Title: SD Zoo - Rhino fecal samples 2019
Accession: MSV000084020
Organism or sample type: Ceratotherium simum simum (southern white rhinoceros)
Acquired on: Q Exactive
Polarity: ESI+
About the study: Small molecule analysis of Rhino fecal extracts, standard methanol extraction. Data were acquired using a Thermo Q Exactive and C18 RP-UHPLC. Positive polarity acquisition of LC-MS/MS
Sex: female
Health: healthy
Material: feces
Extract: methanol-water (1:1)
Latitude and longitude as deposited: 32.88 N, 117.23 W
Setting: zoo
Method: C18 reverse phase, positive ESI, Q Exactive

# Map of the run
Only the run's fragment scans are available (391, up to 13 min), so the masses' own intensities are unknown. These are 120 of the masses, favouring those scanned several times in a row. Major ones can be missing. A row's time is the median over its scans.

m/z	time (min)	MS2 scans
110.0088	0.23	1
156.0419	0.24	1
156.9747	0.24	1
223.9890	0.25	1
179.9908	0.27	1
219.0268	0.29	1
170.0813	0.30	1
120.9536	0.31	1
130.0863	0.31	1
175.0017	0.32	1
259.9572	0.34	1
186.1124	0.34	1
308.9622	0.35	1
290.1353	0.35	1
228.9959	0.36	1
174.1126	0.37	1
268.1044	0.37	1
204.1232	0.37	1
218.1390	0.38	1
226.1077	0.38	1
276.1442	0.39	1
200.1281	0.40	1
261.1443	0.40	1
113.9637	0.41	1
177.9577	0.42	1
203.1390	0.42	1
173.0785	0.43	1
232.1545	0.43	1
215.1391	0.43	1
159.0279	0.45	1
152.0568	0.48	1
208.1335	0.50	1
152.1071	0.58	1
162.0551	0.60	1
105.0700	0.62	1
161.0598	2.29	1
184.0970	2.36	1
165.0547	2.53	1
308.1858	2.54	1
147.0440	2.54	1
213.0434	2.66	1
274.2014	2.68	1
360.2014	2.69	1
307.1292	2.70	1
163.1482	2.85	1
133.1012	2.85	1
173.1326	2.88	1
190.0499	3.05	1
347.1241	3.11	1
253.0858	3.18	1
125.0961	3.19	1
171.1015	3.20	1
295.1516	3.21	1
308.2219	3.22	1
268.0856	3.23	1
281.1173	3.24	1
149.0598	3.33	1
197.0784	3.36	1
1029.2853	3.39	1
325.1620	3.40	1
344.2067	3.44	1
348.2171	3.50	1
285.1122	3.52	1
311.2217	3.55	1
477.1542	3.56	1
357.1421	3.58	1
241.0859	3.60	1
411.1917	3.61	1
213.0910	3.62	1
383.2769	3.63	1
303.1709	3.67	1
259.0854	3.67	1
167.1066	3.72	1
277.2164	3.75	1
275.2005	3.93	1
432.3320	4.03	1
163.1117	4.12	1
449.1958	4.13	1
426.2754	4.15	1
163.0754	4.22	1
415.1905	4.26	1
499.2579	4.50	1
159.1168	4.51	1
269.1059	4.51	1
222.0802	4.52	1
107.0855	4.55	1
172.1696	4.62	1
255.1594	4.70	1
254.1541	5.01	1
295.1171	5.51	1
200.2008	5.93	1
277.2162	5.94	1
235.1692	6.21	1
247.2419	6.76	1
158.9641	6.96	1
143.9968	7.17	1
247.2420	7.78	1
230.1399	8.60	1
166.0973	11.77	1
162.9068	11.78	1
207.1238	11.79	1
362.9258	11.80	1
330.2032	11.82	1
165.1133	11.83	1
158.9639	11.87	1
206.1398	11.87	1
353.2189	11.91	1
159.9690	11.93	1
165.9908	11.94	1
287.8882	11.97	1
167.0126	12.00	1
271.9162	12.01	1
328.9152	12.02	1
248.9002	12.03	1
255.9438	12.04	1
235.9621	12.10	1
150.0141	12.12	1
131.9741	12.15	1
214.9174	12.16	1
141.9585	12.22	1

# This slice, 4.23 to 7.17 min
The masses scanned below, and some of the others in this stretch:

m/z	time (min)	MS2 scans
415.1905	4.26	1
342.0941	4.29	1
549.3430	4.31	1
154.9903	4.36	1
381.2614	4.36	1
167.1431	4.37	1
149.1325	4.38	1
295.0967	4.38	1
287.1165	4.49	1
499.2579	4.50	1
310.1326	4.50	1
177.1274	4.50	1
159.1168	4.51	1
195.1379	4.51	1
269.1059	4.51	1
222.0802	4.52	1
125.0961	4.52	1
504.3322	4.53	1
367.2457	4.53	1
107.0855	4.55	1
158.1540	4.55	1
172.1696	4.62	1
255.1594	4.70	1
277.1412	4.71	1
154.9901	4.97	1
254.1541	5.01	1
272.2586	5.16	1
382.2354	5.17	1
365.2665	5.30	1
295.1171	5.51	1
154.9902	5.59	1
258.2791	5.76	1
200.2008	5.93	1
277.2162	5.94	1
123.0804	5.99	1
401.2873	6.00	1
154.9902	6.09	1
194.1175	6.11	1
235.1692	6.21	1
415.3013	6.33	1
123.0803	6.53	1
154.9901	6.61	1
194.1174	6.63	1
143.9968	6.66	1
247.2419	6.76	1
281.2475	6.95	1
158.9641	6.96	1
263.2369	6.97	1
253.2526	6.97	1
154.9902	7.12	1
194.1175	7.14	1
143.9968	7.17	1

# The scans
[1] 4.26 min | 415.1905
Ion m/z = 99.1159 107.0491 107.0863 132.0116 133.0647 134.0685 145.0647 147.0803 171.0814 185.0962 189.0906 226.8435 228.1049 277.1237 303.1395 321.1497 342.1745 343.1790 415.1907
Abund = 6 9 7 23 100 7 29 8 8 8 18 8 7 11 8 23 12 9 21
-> Best ion formula, uncertain: C27H27O4+. Another ion of the same compound would help confirm this.
Assigned peaks:
- 99.1159 C7H15+
- 107.0491 C7H7O+
- 107.0863 C8H11+
- 133.0647 C9H9O+
- 145.0647 C10H9O+
- 147.0803 C10H11O+
- 171.0814 C12H11O+
- 185.0962 C13H13O+
- 189.0906 C12H13O2+
- 415.1907 C27H27O4+ precursor

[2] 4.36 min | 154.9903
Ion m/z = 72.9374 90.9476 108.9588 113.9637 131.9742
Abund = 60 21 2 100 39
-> Reads as inorganic or metal-containing ion.

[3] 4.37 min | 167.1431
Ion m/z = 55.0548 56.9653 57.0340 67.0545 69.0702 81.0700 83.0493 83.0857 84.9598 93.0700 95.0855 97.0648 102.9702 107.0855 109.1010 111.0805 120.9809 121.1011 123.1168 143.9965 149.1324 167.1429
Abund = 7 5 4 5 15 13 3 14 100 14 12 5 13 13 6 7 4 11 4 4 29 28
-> Ion formula C11H19O+; adduct and structure open.
Assigned peaks:
- 55.0548 C4H7+
- 57.0340 C3H5O+
- 67.0545 C5H7+
- 69.0702 C5H9+ loss of C6H10O
- 81.0700 C6H9+ loss of C5H10O
- 83.0857 C6H11+ loss of C5H8O
- 93.0700 C7H9+ loss of C4H10O
- 95.0855 C7H11+ loss of C4H8O
- 97.0648 C6H9O+ loss of C5H10
- 107.0855 C8H11+ loss of C3H8O
- 109.1010 C8H13+ loss of C3H6O
- 111.0805 C7H11O+ loss of C4H8
- 121.1011 C9H13+ loss of C2H6O
- 123.1168 C9H15+ loss of C2H4O
- 149.1324 C11H17+ loss of H2O
- 167.1429 C11H19O+ precursor

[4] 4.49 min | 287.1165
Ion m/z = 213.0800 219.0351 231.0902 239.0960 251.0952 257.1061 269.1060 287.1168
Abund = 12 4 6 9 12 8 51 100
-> Reads as metal adduct ion.

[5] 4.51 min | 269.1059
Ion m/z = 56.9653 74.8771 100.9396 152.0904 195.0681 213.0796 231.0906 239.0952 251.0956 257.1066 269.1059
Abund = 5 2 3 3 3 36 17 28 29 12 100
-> Reads as metal adduct ion.

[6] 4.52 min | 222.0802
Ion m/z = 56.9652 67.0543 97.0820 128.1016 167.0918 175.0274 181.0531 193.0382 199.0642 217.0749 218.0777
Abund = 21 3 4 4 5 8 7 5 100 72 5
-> Reads as calcium adduct ion (CaC10H16NO2+).

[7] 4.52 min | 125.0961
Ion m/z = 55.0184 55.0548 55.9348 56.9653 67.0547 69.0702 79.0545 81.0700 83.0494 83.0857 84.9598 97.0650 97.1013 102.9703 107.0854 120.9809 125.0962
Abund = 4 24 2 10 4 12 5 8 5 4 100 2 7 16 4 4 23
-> Likely formula C8H12O ([M+H]+, ion C8H13O+). Much of the strong signal is not assigned to this ion.

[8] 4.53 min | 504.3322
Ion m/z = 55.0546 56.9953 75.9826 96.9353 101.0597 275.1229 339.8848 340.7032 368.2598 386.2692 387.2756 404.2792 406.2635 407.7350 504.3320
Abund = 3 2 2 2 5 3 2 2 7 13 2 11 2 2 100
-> Likely formula C29H45NO6 ([M+H]+, ion C29H46NO6+).
Assigned peaks:
- 55.0546 C4H7+
- 101.0597 C5H9O2+
- 386.2692 C24H36NO3+
- 404.2792 C24H38NO4+
- 504.3320 C29H46NO6+ precursor

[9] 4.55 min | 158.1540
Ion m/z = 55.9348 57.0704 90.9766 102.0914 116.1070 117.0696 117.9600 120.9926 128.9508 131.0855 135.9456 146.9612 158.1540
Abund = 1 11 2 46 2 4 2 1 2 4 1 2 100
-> Likely formula C9H19NO ([M+H]+, ion C9H20NO+). A better scan would help confirm this.
Ranked candidates for C9H19NO [M+H]+:
- 3-methyl-N-(2-methylpropyl)butanamide, CC(C)CNC(=O)CC(C)C: 0.04
- N,N-dibutylformamide, CCCCN(C=O)CCCC: 0.04
- N-(2-methylpropyl)pentanamide, CCCCC(=O)NCC(C)C: 0.04
- something else: 0.88
Assigned peaks:
- 57.0704 C4H9+
- 102.0914 C5H12NO+ loss of C4H8
- 116.1070 C6H14NO+ loss of C3H6
- 158.1540 C9H20NO+ precursor

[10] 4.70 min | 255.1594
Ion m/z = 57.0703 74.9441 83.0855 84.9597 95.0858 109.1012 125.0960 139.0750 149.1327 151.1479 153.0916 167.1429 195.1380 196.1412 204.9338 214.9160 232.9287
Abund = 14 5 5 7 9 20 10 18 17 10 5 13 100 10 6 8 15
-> Likely formula C14H22O4 ([M+H]+, ion C14H23O4+).
Assigned peaks:
- 57.0703 C4H9+
- 83.0855 C6H11+
- 95.0858 C7H11+
- 109.1012 C8H13+
- 125.0960 C8H13O+
- 139.0750 C8H11O2+
- 149.1327 C11H17+
- 151.1479 C11H19+
- 153.0916 C9H13O2+
- 167.1429 C11H19O+ loss of C3H4O3
- 195.1380 C12H19O2+ loss of C2H4O2

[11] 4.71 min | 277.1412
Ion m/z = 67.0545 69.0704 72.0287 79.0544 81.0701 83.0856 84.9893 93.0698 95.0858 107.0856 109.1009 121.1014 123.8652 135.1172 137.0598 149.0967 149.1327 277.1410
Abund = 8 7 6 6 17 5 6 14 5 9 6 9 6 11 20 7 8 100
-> Comes out with scan 10, and together they fit one molecule, C14H22O4, as [M+H]+ there and [M+Na]+ here. The ion is then C14H22NaO4+.
Assigned peaks:
- 67.0545 C5H7+
- 69.0704 C5H9+
- 79.0544 C6H7+
- 81.0701 C6H9+
- 83.0856 C6H11+
- 84.9893 CH2NaO3+
- 93.0698 C7H9+
- 95.0858 C7H11+
- 107.0856 C8H11+
- 109.1009 C8H13+
- 121.1014 C9H13+
- 135.1172 C10H15+
- 137.0598 C8H9O2+
- 149.0967 C10H13O+
- 149.1327 C11H17+
- 277.1410 C14H22NaO4+ precursor

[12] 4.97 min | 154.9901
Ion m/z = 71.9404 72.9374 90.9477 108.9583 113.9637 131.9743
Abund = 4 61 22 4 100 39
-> Reads as inorganic or metal-containing ion.

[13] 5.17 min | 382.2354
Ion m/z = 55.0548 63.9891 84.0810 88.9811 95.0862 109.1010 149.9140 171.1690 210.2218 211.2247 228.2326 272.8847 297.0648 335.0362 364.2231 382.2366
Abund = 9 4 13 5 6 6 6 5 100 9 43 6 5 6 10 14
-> Best ion formula, uncertain: C17H37NO6P+.
Assigned peaks:
- 55.0548 C4H7+
- 84.0810 C5H10N+
- 95.0862 C7H11+
- 109.1010 C8H13+
- 210.2218 C14H28N+
- 228.2326 C14H30NO+
- 382.2366 C17H37NO6P+ precursor

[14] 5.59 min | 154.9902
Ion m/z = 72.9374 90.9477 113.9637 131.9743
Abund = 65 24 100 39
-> Reads as inorganic or metal-containing ion.

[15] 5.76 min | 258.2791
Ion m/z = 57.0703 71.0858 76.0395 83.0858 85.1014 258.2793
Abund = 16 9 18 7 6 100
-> Ion formula C16H36NO+; adduct and structure open.
Assigned peaks:
- 57.0703 C4H9+
- 71.0858 C5H11+
- 83.0858 C6H11+
- 85.1014 C6H13+
- 258.2793 C16H36NO+ precursor

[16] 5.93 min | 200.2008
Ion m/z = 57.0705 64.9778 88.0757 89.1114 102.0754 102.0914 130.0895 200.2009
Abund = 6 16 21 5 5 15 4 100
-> [M+H]+ of C12H25NO; probably Dodecanamide, CCCCCCCCCCCC(N)=O or a near isomer.
Assigned peaks:
- 57.0705 C4H9+
- 88.0757 C4H10NO+
- 102.0914 C5H12NO+ loss of C7H14
- 200.2009 C12H26NO+ precursor

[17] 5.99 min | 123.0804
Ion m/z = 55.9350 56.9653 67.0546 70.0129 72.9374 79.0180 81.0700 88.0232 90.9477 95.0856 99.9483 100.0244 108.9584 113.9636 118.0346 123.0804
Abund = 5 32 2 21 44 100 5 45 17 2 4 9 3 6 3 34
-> Likely formula C8H10O ([M+H]+, ion C8H11O+). Much of the strong signal is not assigned to this ion.

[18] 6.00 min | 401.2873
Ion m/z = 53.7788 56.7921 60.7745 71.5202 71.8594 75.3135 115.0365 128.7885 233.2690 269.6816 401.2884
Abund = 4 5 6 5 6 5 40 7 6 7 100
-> Best ion formula, uncertain: C20H42NaO6+. A better scan would help confirm this.

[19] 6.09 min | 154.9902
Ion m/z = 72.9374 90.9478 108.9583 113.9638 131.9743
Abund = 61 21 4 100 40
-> Reads as inorganic or metal-containing ion.

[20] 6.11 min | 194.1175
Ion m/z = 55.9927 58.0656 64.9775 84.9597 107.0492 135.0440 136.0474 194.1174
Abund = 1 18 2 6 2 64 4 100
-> Tentatively (4-carboxyphenyl)methyl-trimethylazanium, C[N+](C)(C)Cc1ccc(C(=O)O)cc1 (C11H16NO2, [M]+).
Ranked candidates for C11H16NO2 [M]+:
- (4-carboxyphenyl)methyl-trimethylazanium, C[N+](C)(C)Cc1ccc(C(=O)O)cc1: 0.57
- (3-carboxyphenyl)methyl-trimethylazanium, C[N+](C)(C)Cc1cccc(C(=O)O)c1: 0.06
- something else: 0.37
Assigned peaks:
- 58.0656 C3H8N+
- 135.0440 C8H7O2+ loss of C3H9N
- 194.1174 C11H16NO2+ precursor

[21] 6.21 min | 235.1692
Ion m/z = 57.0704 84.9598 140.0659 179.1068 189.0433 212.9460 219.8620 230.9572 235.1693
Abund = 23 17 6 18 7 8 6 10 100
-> Likely formula C15H22O2 ([M+H]+, ion C15H23O2+).

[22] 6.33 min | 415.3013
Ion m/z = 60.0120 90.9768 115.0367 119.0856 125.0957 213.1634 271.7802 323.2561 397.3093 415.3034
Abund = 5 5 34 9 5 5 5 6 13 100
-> Low-mass fragments fit 125.0957 C8H13O+, 119.0856 C9H11+.

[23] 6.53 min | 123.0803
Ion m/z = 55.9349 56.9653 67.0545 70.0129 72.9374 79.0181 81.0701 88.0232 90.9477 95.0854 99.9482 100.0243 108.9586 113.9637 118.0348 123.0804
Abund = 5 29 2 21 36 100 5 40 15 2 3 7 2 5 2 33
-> Likely formula C8H10O ([M+H]+, ion C8H11O+). Much of the strong signal is not assigned to this ion.

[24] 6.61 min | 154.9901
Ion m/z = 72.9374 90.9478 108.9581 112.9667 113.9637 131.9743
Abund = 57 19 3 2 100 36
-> Reads as inorganic or metal-containing ion.

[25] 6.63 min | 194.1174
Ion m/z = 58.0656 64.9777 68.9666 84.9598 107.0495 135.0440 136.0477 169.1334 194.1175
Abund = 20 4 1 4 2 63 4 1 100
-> Tentatively (4-carboxyphenyl)methyl-trimethylazanium, C[N+](C)(C)Cc1ccc(C(=O)O)cc1 (C11H16NO2, [M]+).
Ranked candidates for C11H16NO2 [M]+:
- (4-carboxyphenyl)methyl-trimethylazanium, C[N+](C)(C)Cc1ccc(C(=O)O)cc1: 0.57
- (3-carboxyphenyl)methyl-trimethylazanium, C[N+](C)(C)Cc1cccc(C(=O)O)c1: 0.06
- something else: 0.37
Assigned peaks:
- 58.0656 C3H8N+
- 135.0440 C8H7O2+ loss of C3H9N
- 194.1175 C11H16NO2+ precursor

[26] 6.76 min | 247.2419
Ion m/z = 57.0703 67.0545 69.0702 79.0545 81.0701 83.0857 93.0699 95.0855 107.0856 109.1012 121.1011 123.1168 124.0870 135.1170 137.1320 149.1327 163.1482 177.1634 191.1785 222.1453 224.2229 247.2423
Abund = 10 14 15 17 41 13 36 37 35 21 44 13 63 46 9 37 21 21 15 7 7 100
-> Ion formula C18H31+; adduct and structure open.
Assigned peaks:
- 57.0703 C4H9+
- 67.0545 C5H7+
- 69.0702 C5H9+
- 79.0545 C6H7+
- 81.0701 C6H9+
- 83.0857 C6H11+
- 93.0699 C7H9+
- 95.0855 C7H11+
- 107.0856 C8H11+
- 109.1012 C8H13+
- 121.1011 C9H13+
- 123.1168 C9H15+
- 135.1170 C10H15+
- 137.1320 C10H17+
- 149.1327 C11H17+ loss of C7H14
- 163.1482 C12H19+ loss of C6H12
- 177.1634 C13H21+ loss of C5H10
- 247.2423 C18H31+ precursor

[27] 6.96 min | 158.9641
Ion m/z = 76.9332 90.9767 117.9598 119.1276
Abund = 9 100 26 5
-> Reads as salt cluster ion.

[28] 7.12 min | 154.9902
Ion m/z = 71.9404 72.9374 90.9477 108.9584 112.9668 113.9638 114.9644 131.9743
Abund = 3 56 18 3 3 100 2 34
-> Reads as inorganic or metal-containing ion.

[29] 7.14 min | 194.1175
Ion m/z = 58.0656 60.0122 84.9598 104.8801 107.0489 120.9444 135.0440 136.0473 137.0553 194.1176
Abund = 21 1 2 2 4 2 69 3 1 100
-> Tentatively (4-carboxyphenyl)methyl-trimethylazanium, C[N+](C)(C)Cc1ccc(C(=O)O)cc1 (C11H16NO2, [M]+).
Ranked candidates for C11H16NO2 [M]+:
- (4-carboxyphenyl)methyl-trimethylazanium, C[N+](C)(C)Cc1ccc(C(=O)O)cc1: 0.57
- (3-carboxyphenyl)methyl-trimethylazanium, C[N+](C)(C)Cc1cccc(C(=O)O)c1: 0.06
- something else: 0.37
Assigned peaks:
- 58.0656 C3H8N+
- 107.0489 C7H7O+ loss of C4H9NO
- 135.0440 C8H7O2+ loss of C3H9N
- 194.1176 C11H16NO2+ precursor

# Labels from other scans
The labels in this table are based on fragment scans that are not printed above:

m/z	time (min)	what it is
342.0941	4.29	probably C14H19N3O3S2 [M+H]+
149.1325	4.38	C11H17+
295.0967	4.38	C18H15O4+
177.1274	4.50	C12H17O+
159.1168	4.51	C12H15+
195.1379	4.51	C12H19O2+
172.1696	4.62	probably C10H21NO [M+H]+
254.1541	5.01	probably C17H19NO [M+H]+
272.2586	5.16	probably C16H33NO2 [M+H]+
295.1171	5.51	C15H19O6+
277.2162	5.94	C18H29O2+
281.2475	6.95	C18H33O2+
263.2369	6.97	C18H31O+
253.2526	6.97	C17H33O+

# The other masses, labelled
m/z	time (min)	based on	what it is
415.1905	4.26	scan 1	tentatively C27H27O4+
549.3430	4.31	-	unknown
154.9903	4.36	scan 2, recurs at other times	probably an inorganic or metal-containing ion (perhaps background, or a peak's tail)
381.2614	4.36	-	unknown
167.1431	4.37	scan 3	C11H19O+
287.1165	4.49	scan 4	probably a metal adduct ion
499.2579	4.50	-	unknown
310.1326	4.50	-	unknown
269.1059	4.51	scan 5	probably a metal adduct ion
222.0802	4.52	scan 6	probably a calcium adduct ion
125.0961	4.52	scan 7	probably C8H12O [M+H]+ (the spectrum may be mixed)
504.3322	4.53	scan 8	probably C29H45NO6 [M+H]+
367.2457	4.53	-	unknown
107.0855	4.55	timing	probably [M+H-H2O]+ of the molecule that gives 125.0961 (C8H12O)
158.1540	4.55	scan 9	probably C9H19NO [M+H]+
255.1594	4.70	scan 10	probably C14H22O4 [M+H]+
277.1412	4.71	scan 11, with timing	probably [M+Na]+ of the molecule that gives 255.1594 (C14H22O4)
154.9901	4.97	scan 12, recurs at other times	probably an inorganic or metal-containing ion (perhaps background, or a peak's tail)
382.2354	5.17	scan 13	tentatively C17H37NO6P+
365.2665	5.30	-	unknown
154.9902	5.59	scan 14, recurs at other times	probably an inorganic or metal-containing ion (perhaps background, or a peak's tail)
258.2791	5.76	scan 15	C16H36NO+
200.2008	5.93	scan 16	likely Dodecanamide or an isomer, C12H25NO [M+H]+, usually a lab contaminant
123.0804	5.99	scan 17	probably C8H10O [M+H]+ (the spectrum may be mixed)
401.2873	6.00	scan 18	tentatively C20H42NaO6+
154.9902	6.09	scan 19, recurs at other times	probably an inorganic or metal-containing ion (perhaps background, or a peak's tail)
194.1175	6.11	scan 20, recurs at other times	tentatively (4-carboxyphenyl)methyl-trimethylazanium, C11H16NO2 [M]+, usually a lab contaminant (perhaps background, or a peak's tail)
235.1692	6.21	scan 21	probably C15H22O2 [M+H]+
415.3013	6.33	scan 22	unknown
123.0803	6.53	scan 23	probably C8H10O [M+H]+ (the spectrum may be mixed)
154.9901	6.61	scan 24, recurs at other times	probably an inorganic or metal-containing ion (perhaps background, or a peak's tail)
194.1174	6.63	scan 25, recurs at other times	tentatively (4-carboxyphenyl)methyl-trimethylazanium, C11H16NO2 [M]+, usually a lab contaminant (perhaps background, or a peak's tail)
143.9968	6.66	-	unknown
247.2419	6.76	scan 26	C18H31+
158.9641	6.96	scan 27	probably a salt cluster ion
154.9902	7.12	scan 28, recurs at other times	probably an inorganic or metal-containing ion (perhaps background, or a peak's tail)
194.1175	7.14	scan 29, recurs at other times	tentatively (4-carboxyphenyl)methyl-trimethylazanium, C11H16NO2 [M]+, usually a lab contaminant (perhaps background, or a peak's tail)
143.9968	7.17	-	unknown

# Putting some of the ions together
- At 4.52 min, 2 masses probably come from one molecule, C8H12O: 125.0961 [M+H]+ and 107.0855 [M+H-H2O]+.
- At 4.70 min, 2 masses probably come from one molecule, C14H22O4: 255.1594 [M+H]+ and 277.1412 [M+Na]+.